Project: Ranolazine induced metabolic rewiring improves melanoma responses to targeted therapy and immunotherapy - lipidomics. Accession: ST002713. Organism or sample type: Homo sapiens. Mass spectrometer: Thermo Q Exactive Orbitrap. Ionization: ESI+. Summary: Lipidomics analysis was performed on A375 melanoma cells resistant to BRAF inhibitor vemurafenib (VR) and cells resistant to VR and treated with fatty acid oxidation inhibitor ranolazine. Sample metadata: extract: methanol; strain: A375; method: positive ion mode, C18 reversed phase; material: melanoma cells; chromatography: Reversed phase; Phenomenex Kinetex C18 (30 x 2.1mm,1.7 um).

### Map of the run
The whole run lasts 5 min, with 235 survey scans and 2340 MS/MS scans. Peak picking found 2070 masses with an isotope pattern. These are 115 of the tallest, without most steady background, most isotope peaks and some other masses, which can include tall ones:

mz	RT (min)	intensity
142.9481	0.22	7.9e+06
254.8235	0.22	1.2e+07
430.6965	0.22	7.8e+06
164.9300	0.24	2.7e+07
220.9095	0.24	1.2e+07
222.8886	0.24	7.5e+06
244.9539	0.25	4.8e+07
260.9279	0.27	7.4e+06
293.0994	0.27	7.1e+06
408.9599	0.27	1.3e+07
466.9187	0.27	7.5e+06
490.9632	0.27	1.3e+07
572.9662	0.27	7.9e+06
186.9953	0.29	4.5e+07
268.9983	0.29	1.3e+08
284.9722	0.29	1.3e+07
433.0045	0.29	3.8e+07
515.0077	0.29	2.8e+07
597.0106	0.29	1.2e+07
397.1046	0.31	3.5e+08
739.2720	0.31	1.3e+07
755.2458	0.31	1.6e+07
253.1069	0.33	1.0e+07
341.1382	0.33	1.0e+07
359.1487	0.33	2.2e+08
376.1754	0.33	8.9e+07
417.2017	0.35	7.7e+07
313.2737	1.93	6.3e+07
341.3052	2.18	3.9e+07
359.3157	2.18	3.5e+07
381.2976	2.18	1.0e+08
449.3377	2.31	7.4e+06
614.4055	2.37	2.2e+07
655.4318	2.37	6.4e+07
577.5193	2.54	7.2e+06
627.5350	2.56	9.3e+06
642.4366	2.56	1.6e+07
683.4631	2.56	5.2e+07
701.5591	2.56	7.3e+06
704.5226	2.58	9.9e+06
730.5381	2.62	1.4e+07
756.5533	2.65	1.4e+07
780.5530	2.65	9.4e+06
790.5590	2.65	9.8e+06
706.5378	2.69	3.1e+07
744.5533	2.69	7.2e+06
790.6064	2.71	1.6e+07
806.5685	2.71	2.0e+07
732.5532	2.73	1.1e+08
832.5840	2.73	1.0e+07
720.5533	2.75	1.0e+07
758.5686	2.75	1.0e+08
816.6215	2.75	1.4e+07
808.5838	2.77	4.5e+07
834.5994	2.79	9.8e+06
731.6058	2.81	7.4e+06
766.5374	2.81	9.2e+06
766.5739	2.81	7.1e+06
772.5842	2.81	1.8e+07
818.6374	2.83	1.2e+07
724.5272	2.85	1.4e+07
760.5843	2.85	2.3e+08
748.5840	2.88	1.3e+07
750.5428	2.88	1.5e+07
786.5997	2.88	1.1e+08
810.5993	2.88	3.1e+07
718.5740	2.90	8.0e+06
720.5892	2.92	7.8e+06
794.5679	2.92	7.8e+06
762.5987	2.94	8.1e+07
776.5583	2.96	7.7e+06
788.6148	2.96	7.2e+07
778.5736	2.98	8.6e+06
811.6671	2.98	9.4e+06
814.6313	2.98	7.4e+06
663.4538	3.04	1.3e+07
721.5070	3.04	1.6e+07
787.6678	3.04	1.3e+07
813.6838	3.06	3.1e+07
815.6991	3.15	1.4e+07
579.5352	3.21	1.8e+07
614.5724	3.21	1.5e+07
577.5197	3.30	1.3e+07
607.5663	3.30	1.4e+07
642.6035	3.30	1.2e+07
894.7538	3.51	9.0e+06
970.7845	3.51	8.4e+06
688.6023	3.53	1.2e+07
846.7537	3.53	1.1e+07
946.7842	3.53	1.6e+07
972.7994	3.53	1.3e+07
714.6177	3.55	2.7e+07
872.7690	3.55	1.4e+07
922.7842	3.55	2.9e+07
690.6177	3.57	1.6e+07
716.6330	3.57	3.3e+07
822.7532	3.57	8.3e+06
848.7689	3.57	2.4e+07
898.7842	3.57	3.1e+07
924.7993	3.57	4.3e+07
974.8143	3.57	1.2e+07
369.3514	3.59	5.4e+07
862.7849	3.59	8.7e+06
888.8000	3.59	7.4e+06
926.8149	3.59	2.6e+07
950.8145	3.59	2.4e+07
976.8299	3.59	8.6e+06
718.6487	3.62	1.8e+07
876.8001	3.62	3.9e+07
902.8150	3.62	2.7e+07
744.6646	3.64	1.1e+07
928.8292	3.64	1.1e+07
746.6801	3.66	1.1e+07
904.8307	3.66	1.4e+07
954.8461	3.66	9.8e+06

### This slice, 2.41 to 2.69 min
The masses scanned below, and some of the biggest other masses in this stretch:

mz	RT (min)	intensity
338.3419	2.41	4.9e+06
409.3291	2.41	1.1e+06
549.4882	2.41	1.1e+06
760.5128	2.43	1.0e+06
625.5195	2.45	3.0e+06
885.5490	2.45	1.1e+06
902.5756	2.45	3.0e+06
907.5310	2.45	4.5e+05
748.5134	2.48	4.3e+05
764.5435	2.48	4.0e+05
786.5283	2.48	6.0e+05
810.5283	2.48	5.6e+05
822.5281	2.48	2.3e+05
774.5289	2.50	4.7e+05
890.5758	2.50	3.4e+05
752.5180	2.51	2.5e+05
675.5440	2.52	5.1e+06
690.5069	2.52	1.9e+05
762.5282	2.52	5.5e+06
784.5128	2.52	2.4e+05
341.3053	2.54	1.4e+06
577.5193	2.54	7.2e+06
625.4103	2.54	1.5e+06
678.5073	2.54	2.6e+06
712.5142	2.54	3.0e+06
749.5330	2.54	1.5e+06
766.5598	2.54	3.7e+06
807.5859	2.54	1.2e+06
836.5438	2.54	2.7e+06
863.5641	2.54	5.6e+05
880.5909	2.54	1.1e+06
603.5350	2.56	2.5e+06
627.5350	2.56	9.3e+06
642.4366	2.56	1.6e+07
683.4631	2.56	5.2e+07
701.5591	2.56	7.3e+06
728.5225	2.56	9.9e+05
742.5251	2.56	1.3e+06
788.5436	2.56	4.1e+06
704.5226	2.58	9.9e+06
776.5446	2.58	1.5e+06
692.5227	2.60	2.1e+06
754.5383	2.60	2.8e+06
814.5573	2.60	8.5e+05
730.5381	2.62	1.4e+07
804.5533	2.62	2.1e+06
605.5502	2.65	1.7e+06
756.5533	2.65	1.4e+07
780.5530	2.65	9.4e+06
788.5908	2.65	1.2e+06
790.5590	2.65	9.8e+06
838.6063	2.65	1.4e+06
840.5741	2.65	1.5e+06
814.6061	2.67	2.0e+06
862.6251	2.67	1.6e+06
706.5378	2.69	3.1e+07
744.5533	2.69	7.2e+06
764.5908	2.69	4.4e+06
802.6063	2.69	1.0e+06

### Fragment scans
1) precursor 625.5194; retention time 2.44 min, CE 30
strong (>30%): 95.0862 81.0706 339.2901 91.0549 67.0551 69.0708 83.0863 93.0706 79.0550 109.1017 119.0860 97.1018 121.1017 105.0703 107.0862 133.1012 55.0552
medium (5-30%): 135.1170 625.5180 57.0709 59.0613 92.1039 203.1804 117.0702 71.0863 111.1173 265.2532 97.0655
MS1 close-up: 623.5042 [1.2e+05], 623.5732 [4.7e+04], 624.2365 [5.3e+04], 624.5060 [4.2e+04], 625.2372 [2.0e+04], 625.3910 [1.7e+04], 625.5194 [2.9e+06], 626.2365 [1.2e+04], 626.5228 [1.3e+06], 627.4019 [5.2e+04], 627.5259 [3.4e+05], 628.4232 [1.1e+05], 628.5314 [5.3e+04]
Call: Likely formula C41H70O5 ([M+H-H2O]+, ion C41H69O4+). (p = 0.91). Class: Glycerolipids.
Assigned peaks:
- 55.0552 C4H7+
- 57.0709 C4H9+
- 67.0551 C5H7+
- 69.0708 C5H9+
- 71.0863 C5H11+
- 79.0550 C6H7+
- 81.0706 C6H9+
- 83.0863 C6H11+
- 91.0549 C7H7+
- 93.0706 C7H9+
- 95.0862 C7H11+
- 97.0655 C6H9O+
- 97.1018 C7H13+
- 105.0703 C8H9+
- 107.0862 C8H11+
- 109.1017 C8H13+
- 111.1173 C8H15+
- 117.0702 C9H9+
- 119.0860 C9H11+
- 121.1017 C9H13+
- 133.1012 C10H13+
- 135.1170 C10H15+
- 203.1804 C15H23+
- 265.2532 C18H33O+
- 339.2901 C21H39O3+
- 625.5180 C41H69O4+ precursor

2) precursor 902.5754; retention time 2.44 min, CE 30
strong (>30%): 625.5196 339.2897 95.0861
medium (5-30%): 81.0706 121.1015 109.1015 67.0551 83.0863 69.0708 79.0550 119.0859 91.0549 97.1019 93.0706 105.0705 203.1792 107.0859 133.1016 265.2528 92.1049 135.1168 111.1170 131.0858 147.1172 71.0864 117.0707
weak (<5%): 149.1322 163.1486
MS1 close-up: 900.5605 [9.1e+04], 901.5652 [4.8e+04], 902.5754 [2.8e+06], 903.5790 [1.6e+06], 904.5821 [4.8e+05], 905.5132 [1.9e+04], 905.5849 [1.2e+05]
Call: Fragments are those of a phosphatidylinositol. Mass fits PI 38:5, C47H81O13P, as [M+NH4]+. Sum composition; the individual chains are not resolved.
Assigned peaks:
- 67.0551 C5H7+
- 69.0708 C5H9+
- 71.0864 C5H11+
- 79.0550 C6H7+
- 81.0706 C6H9+
- 83.0863 C6H11+
- 91.0549 C7H7+
- 93.0706 C7H9+
- 95.0861 C7H11+
- 97.1019 C7H13+
- 105.0705 C8H9+
- 107.0859 C8H11+
- 109.1015 C8H13+
- 111.1170 C8H15+
- 117.0707 C9H9+
- 119.0859 C9H11+
- 121.1015 C9H13+
- 131.0858 C10H11+
- 133.1016 C10H13+
- 135.1168 C10H15+
- 147.1172 C11H15+
- 163.1486 C12H19+
- 265.2528 C18H33O+
- 339.2897 C21H39O3+

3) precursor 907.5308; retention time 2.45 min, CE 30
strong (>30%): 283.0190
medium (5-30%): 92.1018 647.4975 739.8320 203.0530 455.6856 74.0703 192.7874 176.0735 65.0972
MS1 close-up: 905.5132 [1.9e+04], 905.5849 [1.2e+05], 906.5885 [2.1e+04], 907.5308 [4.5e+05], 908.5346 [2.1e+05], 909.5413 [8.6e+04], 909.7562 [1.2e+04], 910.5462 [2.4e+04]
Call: Comes out with scan 2, and the two masses fit one molecule, C47H81O13P, as [M+NH4]+ there and [M+Na]+ here. That would make the ion C47H81NaO13P+.
Assigned peaks:
- 203.0530 C6H12NaO6+
- 283.0190 C6H13NaO9P+

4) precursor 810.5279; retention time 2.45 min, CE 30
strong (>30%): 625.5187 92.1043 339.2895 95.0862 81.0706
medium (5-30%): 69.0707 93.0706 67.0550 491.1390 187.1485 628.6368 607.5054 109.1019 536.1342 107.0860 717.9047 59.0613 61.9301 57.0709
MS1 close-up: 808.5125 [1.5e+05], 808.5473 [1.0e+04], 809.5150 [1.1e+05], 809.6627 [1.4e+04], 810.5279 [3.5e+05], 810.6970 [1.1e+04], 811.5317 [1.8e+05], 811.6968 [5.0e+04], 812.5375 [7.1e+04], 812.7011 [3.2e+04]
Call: [M+H]+ of PS 38:5, C44H76NO10P (rule-based lipid annotation). Sum composition; the individual chains are not resolved.
Assigned peaks:
- 57.0709 C4H9+
- 67.0550 C5H7+
- 69.0707 C5H9+
- 81.0706 C6H9+
- 93.0706 C7H9+
- 95.0862 C7H11+
- 107.0860 C8H11+
- 109.1019 C8H13+
- 187.1485 C14H19+
- 339.2895 C21H39O3+

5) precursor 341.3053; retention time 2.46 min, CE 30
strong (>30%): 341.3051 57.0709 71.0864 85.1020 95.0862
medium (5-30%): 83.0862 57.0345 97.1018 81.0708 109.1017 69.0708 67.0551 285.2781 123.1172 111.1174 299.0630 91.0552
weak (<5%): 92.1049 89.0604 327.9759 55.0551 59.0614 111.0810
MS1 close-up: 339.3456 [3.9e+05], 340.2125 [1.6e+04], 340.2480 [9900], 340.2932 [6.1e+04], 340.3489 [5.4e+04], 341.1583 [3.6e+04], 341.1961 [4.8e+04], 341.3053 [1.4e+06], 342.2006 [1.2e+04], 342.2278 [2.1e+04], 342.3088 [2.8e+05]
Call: Ion formula C21H41O3+; adduct and structure open. (p = 1.00). Class: Glycerolipids.
Assigned peaks:
- 55.0551 C4H7+
- 57.0345 C3H5O+
- 57.0709 C4H9+
- 67.0551 C5H7+
- 69.0708 C5H9+
- 71.0864 C5H11+
- 81.0708 C6H9+
- 83.0862 C6H11+
- 85.1020 C6H13+
- 91.0552 C7H7+
- 95.0862 C7H11+
- 97.1018 C7H13+
- 109.1017 C8H13+
- 111.0810 C7H11O+
- 111.1174 C8H15+
- 123.1172 C9H15+
- 341.3051 C21H41O3+ precursor

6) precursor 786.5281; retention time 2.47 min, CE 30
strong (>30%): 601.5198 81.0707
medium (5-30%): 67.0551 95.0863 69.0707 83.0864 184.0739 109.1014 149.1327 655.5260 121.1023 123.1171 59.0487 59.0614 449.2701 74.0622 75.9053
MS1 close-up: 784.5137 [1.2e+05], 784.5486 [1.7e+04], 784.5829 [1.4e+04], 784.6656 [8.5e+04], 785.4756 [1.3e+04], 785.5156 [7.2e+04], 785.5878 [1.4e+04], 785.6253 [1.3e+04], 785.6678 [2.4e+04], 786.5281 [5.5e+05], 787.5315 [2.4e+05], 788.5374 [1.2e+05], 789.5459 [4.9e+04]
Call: [M+H]+ of PS 36:3, C42H76NO10P (rule-based lipid annotation).
Assigned peaks:
- 59.0487 C3H7O+
- 67.0551 C5H7+
- 69.0707 C5H9+
- 81.0707 C6H9+
- 83.0864 C6H11+
- 95.0863 C7H11+
- 109.1014 C8H13+
- 121.1023 C9H13+
- 123.1171 C9H15+
- 149.1327 C11H17+
- 449.2701 C22H42O7P+
- 601.5198 C39H69O4+ (loss of C3H8NO6P)

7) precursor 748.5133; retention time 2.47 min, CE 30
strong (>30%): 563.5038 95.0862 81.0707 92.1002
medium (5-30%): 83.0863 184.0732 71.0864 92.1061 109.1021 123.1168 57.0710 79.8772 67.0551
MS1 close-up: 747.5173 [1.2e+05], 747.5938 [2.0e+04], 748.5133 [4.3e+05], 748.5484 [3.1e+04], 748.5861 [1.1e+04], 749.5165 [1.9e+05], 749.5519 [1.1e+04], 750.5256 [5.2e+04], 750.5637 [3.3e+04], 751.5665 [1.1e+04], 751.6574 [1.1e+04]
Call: Lipid: PS 33:1 (C39H74NO10P, [M+H]+).
Assigned peaks:
- 57.0710 C4H9+
- 67.0551 C5H7+
- 71.0864 C5H11+
- 81.0707 C6H9+
- 83.0863 C6H11+
- 95.0862 C7H11+
- 109.1021 C8H13+
- 123.1168 C9H15+
- 563.5038 C36H67O4+ (loss of C3H8NO6P)

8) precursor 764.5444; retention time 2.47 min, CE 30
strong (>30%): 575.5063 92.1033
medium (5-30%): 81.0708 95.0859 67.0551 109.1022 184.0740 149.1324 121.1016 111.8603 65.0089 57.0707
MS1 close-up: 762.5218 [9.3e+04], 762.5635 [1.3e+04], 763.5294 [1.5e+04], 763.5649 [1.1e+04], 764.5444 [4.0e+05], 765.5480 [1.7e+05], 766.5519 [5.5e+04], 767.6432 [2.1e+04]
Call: Lipid: PG 34:2 (C40H75O10P, [M+NH4]+).
Assigned peaks:
- 57.0707 C4H9+
- 67.0551 C5H7+
- 81.0708 C6H9+
- 95.0859 C7H11+
- 109.1022 C8H13+
- 121.1016 C9H13+
- 149.1324 C11H17+
- 575.5063 C37H67O4+

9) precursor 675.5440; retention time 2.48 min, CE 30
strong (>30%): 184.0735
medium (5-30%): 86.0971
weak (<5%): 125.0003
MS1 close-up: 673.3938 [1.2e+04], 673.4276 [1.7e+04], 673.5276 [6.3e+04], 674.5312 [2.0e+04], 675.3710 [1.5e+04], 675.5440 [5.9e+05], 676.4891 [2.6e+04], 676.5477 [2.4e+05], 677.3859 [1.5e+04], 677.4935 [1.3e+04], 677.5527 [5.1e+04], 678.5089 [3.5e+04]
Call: [M+H]+ of SM 32:1;O2, C37H75N2O6P (rule-based lipid annotation).
Assigned peaks:
- 86.0971 C5H12N+
- 184.0735 C5H15NO4P+

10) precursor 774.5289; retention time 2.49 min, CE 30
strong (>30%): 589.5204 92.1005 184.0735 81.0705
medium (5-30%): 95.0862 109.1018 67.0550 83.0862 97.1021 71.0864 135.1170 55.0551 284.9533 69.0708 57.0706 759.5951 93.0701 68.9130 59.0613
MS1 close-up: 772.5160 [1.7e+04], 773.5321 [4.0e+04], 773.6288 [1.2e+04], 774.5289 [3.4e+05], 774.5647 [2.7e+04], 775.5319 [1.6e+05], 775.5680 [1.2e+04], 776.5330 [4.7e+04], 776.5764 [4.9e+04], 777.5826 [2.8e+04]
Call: phosphatidylserine; PS 35:2; C41H76NO10P; [M+H]+. Only the total of carbons and double bonds is known.
Assigned peaks:
- 55.0551 C4H7+
- 57.0706 C4H9+
- 67.0550 C5H7+
- 69.0708 C5H9+
- 71.0864 C5H11+
- 81.0705 C6H9+
- 83.0862 C6H11+
- 93.0701 C7H9+
- 95.0862 C7H11+
- 97.1021 C7H13+
- 109.1018 C8H13+
- 135.1170 C10H15+
- 589.5204 C38H69O4+ (loss of C3H8NO6P)

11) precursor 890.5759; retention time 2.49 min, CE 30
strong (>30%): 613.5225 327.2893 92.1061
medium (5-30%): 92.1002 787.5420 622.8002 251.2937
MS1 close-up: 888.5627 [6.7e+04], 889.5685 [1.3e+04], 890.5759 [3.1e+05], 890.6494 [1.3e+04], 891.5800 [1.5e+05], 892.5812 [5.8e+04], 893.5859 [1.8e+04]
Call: Fragments are those of a phosphatidylinositol. Mass fits PI 37:4, C46H81O13P, as [M+NH4]+. Sum composition; the individual chains are not resolved.
Assigned peaks:
- 613.5225 C40H69O4+
- 787.5420 C46H75O10+

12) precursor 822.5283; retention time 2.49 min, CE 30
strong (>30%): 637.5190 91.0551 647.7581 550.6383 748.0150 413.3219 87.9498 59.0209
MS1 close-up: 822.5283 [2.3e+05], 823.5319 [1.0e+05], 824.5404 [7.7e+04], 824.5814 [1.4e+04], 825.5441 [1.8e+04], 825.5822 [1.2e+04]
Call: Fragments are those of a phosphatidylserine. Mass fits PS 39:6, C45H76NO10P, as [M+H]+. Sum composition; the individual chains are not resolved.
Assigned peaks:
- 91.0551 C7H7+

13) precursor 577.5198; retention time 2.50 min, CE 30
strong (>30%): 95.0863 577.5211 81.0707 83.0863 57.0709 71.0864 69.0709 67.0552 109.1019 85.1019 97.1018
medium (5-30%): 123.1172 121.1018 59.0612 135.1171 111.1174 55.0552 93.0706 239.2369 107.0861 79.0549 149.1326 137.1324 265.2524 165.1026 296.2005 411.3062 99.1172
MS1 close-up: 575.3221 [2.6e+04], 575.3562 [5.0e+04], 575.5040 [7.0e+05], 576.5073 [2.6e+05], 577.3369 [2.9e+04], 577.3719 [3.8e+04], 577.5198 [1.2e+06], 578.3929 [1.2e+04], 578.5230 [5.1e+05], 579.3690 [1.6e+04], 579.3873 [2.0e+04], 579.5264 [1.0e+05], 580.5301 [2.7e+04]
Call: Ion formula C37H69O4+; adduct and structure open. (p = 1.00). Class: Glycerolipids.
Assigned peaks:
- 55.0552 C4H7+
- 57.0709 C4H9+
- 67.0552 C5H7+
- 69.0709 C5H9+
- 71.0864 C5H11+
- 79.0549 C6H7+
- 81.0707 C6H9+
- 83.0863 C6H11+
- 85.1019 C6H13+
- 93.0706 C7H9+
- 95.0863 C7H11+
- 97.1018 C7H13+
- 99.1172 C7H15+
- 107.0861 C8H11+
- 109.1019 C8H13+
- 111.1174 C8H15+
- 121.1018 C9H13+
- 123.1172 C9H15+
- 135.1171 C10H15+
- 137.1324 C10H17+
- 149.1326 C11H17+
- 577.5211 C37H69O4+ precursor

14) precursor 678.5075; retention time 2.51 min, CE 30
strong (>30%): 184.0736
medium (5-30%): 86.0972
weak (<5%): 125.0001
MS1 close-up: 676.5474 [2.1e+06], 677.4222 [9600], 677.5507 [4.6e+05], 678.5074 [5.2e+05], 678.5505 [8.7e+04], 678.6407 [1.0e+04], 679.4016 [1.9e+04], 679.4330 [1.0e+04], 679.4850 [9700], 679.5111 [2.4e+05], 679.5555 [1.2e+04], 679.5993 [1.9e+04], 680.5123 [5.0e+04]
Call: Lipid: PC 28:0 (C36H72NO8P, [M+H]+). Sum composition; the individual chains are not resolved.
Assigned peaks:
- 86.0972 C5H12N+
- 184.0736 C5H15NO4P+

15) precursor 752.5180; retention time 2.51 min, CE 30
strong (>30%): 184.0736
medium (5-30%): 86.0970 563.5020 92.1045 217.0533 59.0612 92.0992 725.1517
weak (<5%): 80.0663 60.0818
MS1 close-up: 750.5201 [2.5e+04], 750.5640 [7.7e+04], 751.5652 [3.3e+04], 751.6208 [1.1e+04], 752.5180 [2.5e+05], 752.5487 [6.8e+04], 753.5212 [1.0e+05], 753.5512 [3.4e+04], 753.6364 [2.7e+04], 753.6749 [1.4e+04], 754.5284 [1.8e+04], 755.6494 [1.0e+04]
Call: Lipid PC 34:5 (C42H74NO8P, [M+H]+); chains and positions are not fixed. (p = 0.95).
Assigned peaks:
- 86.0970 C5H12N+
- 184.0736 C5H15NO4P+

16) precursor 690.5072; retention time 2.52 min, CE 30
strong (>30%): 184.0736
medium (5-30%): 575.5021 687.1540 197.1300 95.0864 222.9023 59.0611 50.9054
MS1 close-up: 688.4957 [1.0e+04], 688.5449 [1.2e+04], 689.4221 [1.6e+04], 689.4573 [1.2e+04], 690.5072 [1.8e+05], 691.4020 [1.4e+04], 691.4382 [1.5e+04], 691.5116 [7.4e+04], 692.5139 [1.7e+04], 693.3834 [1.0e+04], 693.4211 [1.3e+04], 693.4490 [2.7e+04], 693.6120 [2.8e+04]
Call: Fragments are those of a phosphatidylcholine. Mass fits PC 29:1, C37H72NO8P, as [M+H]+. Only the total of carbons and double bonds is known.
Assigned peaks:
- 95.0864 C7H11+
- 184.0736 C5H15NO4P+

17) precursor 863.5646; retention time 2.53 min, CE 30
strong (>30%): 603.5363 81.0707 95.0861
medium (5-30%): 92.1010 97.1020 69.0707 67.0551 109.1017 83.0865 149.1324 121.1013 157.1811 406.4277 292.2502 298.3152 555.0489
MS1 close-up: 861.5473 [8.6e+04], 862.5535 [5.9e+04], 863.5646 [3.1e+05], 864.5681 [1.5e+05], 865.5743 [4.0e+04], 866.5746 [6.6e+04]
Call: Likely formula C45H83O13P ([M+H]+, ion C45H84O13P+). (p = 1.00). Class: Glycerophospholipids.
Assigned peaks:
- 67.0551 C5H7+
- 69.0707 C5H9+
- 81.0707 C6H9+
- 83.0865 C6H11+
- 95.0861 C7H11+
- 97.1020 C7H13+
- 109.1017 C8H13+
- 121.1013 C9H13+
- 149.1324 C11H17+
- 603.5363 C39H71O4+

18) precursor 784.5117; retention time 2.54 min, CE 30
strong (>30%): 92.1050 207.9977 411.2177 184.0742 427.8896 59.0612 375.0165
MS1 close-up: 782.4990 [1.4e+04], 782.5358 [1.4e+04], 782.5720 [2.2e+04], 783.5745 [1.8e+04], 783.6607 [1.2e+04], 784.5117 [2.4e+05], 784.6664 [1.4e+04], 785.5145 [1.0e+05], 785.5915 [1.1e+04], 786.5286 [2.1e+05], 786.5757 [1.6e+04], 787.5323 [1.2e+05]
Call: Ion formula C40H76NNaO10P+; adduct and structure open. A better scan would help confirm this. Some main peaks are unassigned, so the spectrum may be mixed.

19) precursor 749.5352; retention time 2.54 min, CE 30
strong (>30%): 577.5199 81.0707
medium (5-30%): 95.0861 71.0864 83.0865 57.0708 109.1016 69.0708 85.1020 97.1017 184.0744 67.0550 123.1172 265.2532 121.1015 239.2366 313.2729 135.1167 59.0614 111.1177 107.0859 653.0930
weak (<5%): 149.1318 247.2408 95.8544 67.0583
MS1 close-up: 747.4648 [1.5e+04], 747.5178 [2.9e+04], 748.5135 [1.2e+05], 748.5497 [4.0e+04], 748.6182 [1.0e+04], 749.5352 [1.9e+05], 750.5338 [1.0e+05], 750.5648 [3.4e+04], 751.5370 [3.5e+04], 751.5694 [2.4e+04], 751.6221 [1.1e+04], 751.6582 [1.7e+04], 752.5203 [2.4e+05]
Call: Likely formula C40H77O10P ([M+H]+, ion C40H78O10P+). (p = 0.96). Class: Glycerophospholipids.
Assigned peaks:
- 57.0708 C4H9+
- 67.0550 C5H7+
- 69.0708 C5H9+
- 71.0864 C5H11+
- 81.0707 C6H9+
- 83.0865 C6H11+
- 85.1020 C6H13+
- 95.0861 C7H11+
- 97.1017 C7H13+
- 107.0859 C8H11+
- 109.1016 C8H13+
- 111.1177 C8H15+
- 121.1015 C9H13+
- 123.1172 C9H15+
- 135.1167 C10H15+
- 265.2532 C18H33O+
- 577.5199 C37H69O4+ (loss of C3H9O6P)

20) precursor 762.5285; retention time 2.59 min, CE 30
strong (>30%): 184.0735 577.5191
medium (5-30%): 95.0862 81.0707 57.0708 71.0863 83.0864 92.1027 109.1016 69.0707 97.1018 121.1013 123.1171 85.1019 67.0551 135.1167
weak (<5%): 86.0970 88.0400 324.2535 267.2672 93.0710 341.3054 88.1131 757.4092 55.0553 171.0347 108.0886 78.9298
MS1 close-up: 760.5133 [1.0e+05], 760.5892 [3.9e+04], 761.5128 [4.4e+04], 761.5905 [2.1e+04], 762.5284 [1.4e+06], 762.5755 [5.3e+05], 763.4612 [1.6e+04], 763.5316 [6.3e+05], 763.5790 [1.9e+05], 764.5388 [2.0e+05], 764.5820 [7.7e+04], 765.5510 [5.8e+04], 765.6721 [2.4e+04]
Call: Lipid: PS 34:1 (C40H76NO10P, [M+H]+). Only the total of carbons and double bonds is known.
Assigned peaks:
- 57.0708 C4H9+
- 67.0551 C5H7+
- 69.0707 C5H9+
- 71.0863 C5H11+
- 81.0707 C6H9+
- 83.0864 C6H11+
- 85.1019 C6H13+
- 88.0400 C3H6NO2+
- 95.0862 C7H11+
- 97.1018 C7H13+
- 109.1016 C8H13+
- 121.1013 C9H13+
- 123.1171 C9H15+
- 135.1167 C10H15+

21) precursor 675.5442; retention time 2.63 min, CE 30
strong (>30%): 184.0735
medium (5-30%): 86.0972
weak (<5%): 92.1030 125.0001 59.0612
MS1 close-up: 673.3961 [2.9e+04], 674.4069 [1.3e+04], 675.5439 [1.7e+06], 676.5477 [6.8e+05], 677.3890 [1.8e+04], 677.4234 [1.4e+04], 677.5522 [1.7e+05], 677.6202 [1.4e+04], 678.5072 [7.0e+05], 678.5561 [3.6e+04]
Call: Fragments are those of a sphingomyelin. Mass fits SM 32:1;O2, C37H75N2O6P, as [M+H]+.
Assigned peaks:
- 86.0972 C5H12N+
- 184.0735 C5H15NO4P+

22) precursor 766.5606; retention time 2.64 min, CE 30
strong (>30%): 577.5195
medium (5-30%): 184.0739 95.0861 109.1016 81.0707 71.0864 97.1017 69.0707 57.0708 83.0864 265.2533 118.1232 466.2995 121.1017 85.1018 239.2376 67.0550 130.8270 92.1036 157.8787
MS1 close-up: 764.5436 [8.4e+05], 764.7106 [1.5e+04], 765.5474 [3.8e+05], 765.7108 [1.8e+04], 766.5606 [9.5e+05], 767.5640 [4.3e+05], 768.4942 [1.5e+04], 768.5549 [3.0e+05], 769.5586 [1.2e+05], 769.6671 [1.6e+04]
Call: Appears at about the same time as scan 19, and together they fit one molecule, C40H77O10P, as [M+H]+ there and [M+NH4]+ here. That would make the ion C40H81NO10P+.
Assigned peaks:
- 57.0708 C4H9+
- 67.0550 C5H7+
- 69.0707 C5H9+
- 71.0864 C5H11+
- 81.0707 C6H9+
- 83.0864 C6H11+
- 85.1018 C6H13+
- 95.0861 C7H11+
- 97.1017 C7H13+
- 109.1016 C8H13+
- 121.1017 C9H13+
- 184.0739 C5H15NO4P+
- 239.2376 C16H31O+
- 265.2533 C18H33O+
- 577.5195 C37H69O4+

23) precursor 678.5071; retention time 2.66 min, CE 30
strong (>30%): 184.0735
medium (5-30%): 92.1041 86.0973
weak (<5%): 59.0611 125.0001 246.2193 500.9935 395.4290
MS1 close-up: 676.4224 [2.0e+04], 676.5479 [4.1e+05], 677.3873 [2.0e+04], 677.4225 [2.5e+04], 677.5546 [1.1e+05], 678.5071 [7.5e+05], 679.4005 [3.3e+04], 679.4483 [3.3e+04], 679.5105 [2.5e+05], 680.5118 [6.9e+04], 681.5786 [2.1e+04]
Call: phosphatidylcholine; PC 28:0; C36H72NO8P; [M+H]+.
Assigned peaks:
- 86.0973 C5H12N+
- 184.0735 C5H15NO4P+

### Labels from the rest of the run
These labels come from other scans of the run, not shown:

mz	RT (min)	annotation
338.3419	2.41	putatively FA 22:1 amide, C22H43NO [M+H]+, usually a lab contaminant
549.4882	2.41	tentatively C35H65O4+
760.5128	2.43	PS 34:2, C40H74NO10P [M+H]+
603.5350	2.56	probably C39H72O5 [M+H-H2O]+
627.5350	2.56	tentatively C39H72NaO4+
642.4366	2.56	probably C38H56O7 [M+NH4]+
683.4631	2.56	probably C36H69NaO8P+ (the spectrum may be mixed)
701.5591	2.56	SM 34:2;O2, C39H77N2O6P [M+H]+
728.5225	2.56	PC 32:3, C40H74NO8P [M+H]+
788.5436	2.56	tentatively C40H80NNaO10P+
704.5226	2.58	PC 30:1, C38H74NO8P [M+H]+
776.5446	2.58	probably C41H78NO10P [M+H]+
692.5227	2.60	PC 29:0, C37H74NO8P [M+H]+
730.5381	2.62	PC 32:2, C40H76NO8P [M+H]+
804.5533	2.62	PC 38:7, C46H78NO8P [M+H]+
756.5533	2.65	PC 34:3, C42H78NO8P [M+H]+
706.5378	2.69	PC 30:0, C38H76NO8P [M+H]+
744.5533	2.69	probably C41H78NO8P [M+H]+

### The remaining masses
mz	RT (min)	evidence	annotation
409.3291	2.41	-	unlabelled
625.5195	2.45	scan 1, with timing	C41H69O4+, probably an in-source fragment of the molecule that gives 902.5756 (PI 38:5)
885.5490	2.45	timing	probably [M+H]+ of the molecule that gives 902.5756 (PI 38:5)
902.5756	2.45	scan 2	PI 38:5, C47H81O13P [M+NH4]+
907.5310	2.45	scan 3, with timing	probably [M+Na]+ of the molecule that gives 902.5756 (PI 38:5)
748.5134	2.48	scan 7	PS 33:1, C39H74NO10P [M+H]+
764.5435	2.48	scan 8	PG 34:2 or its isomer BMP, C40H75O10P [M+NH4]+
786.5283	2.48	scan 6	PS 36:3, C42H76NO10P [M+H]+
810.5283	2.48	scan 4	PS 38:5, C44H76NO10P [M+H]+
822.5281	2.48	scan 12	PS 39:6, C45H76NO10P [M+H]+
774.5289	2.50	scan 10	PS 35:2, C41H76NO10P [M+H]+
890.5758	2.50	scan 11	PI 37:4, C46H81O13P [M+NH4]+
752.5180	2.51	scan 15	PC 34:5, C42H74NO8P [M+H]+
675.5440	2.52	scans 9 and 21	SM 32:1;O2, C37H75N2O6P [M+H]+
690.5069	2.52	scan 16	PC 29:1, C37H72NO8P [M+H]+
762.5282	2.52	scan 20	PS 34:1, C40H76NO10P [M+H]+
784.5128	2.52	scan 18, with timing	probably [M+Na]+ of the molecule that gives 762.5282 (PS 34:1)
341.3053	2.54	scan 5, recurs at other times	C21H41O3+ (perhaps background, or a peak's tail)
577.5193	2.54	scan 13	C37H69O4+
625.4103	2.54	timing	probably [M+H]+ of the molecule that gives 642.4366 (C38H56O7)
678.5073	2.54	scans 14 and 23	PC 28:0, C36H72NO8P [M+H]+
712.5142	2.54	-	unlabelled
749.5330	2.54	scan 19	probably C40H77O10P [M+H]+
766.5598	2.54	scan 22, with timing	probably [M+NH4]+ of the molecule that gives 749.5330 (C40H77O10P)
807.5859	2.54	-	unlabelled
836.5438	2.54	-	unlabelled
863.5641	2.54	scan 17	probably C45H83O13P [M+H]+
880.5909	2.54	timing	probably [M+NH4]+ of the molecule that gives 863.5641 (C45H83O13P)
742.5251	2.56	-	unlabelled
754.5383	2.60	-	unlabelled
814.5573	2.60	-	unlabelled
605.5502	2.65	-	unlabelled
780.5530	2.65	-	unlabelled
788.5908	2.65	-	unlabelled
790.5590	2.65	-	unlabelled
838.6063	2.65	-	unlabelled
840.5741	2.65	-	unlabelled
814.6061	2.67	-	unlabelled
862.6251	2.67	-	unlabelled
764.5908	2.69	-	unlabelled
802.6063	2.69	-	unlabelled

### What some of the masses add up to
- At 2.45 min, 4 masses probably come from one molecule, PI 38:5 (C47H81O13P): 902.5756 [M+NH4]+, 885.5490 [M+H]+, 907.5310 [M+Na]+ and 625.5195 fragment.
- At 2.52 min, 2 masses probably come from one molecule, PS 34:1 (C40H76NO10P): 762.5282 [M+H]+ and 784.5128 [M+Na]+.
- At 2.54 min, 2 masses probably come from one molecule, C40H77O10P: 749.5330 [M+H]+ and 766.5598 [M+NH4]+.
- At 2.54 min, 2 masses probably come from one molecule, C45H83O13P: 863.5641 [M+H]+ and 880.5909 [M+NH4]+.
- At 2.56 min, 2 masses probably come from one molecule, C38H56O7: 642.4366 [M+NH4]+ and 625.4103 [M+H]+.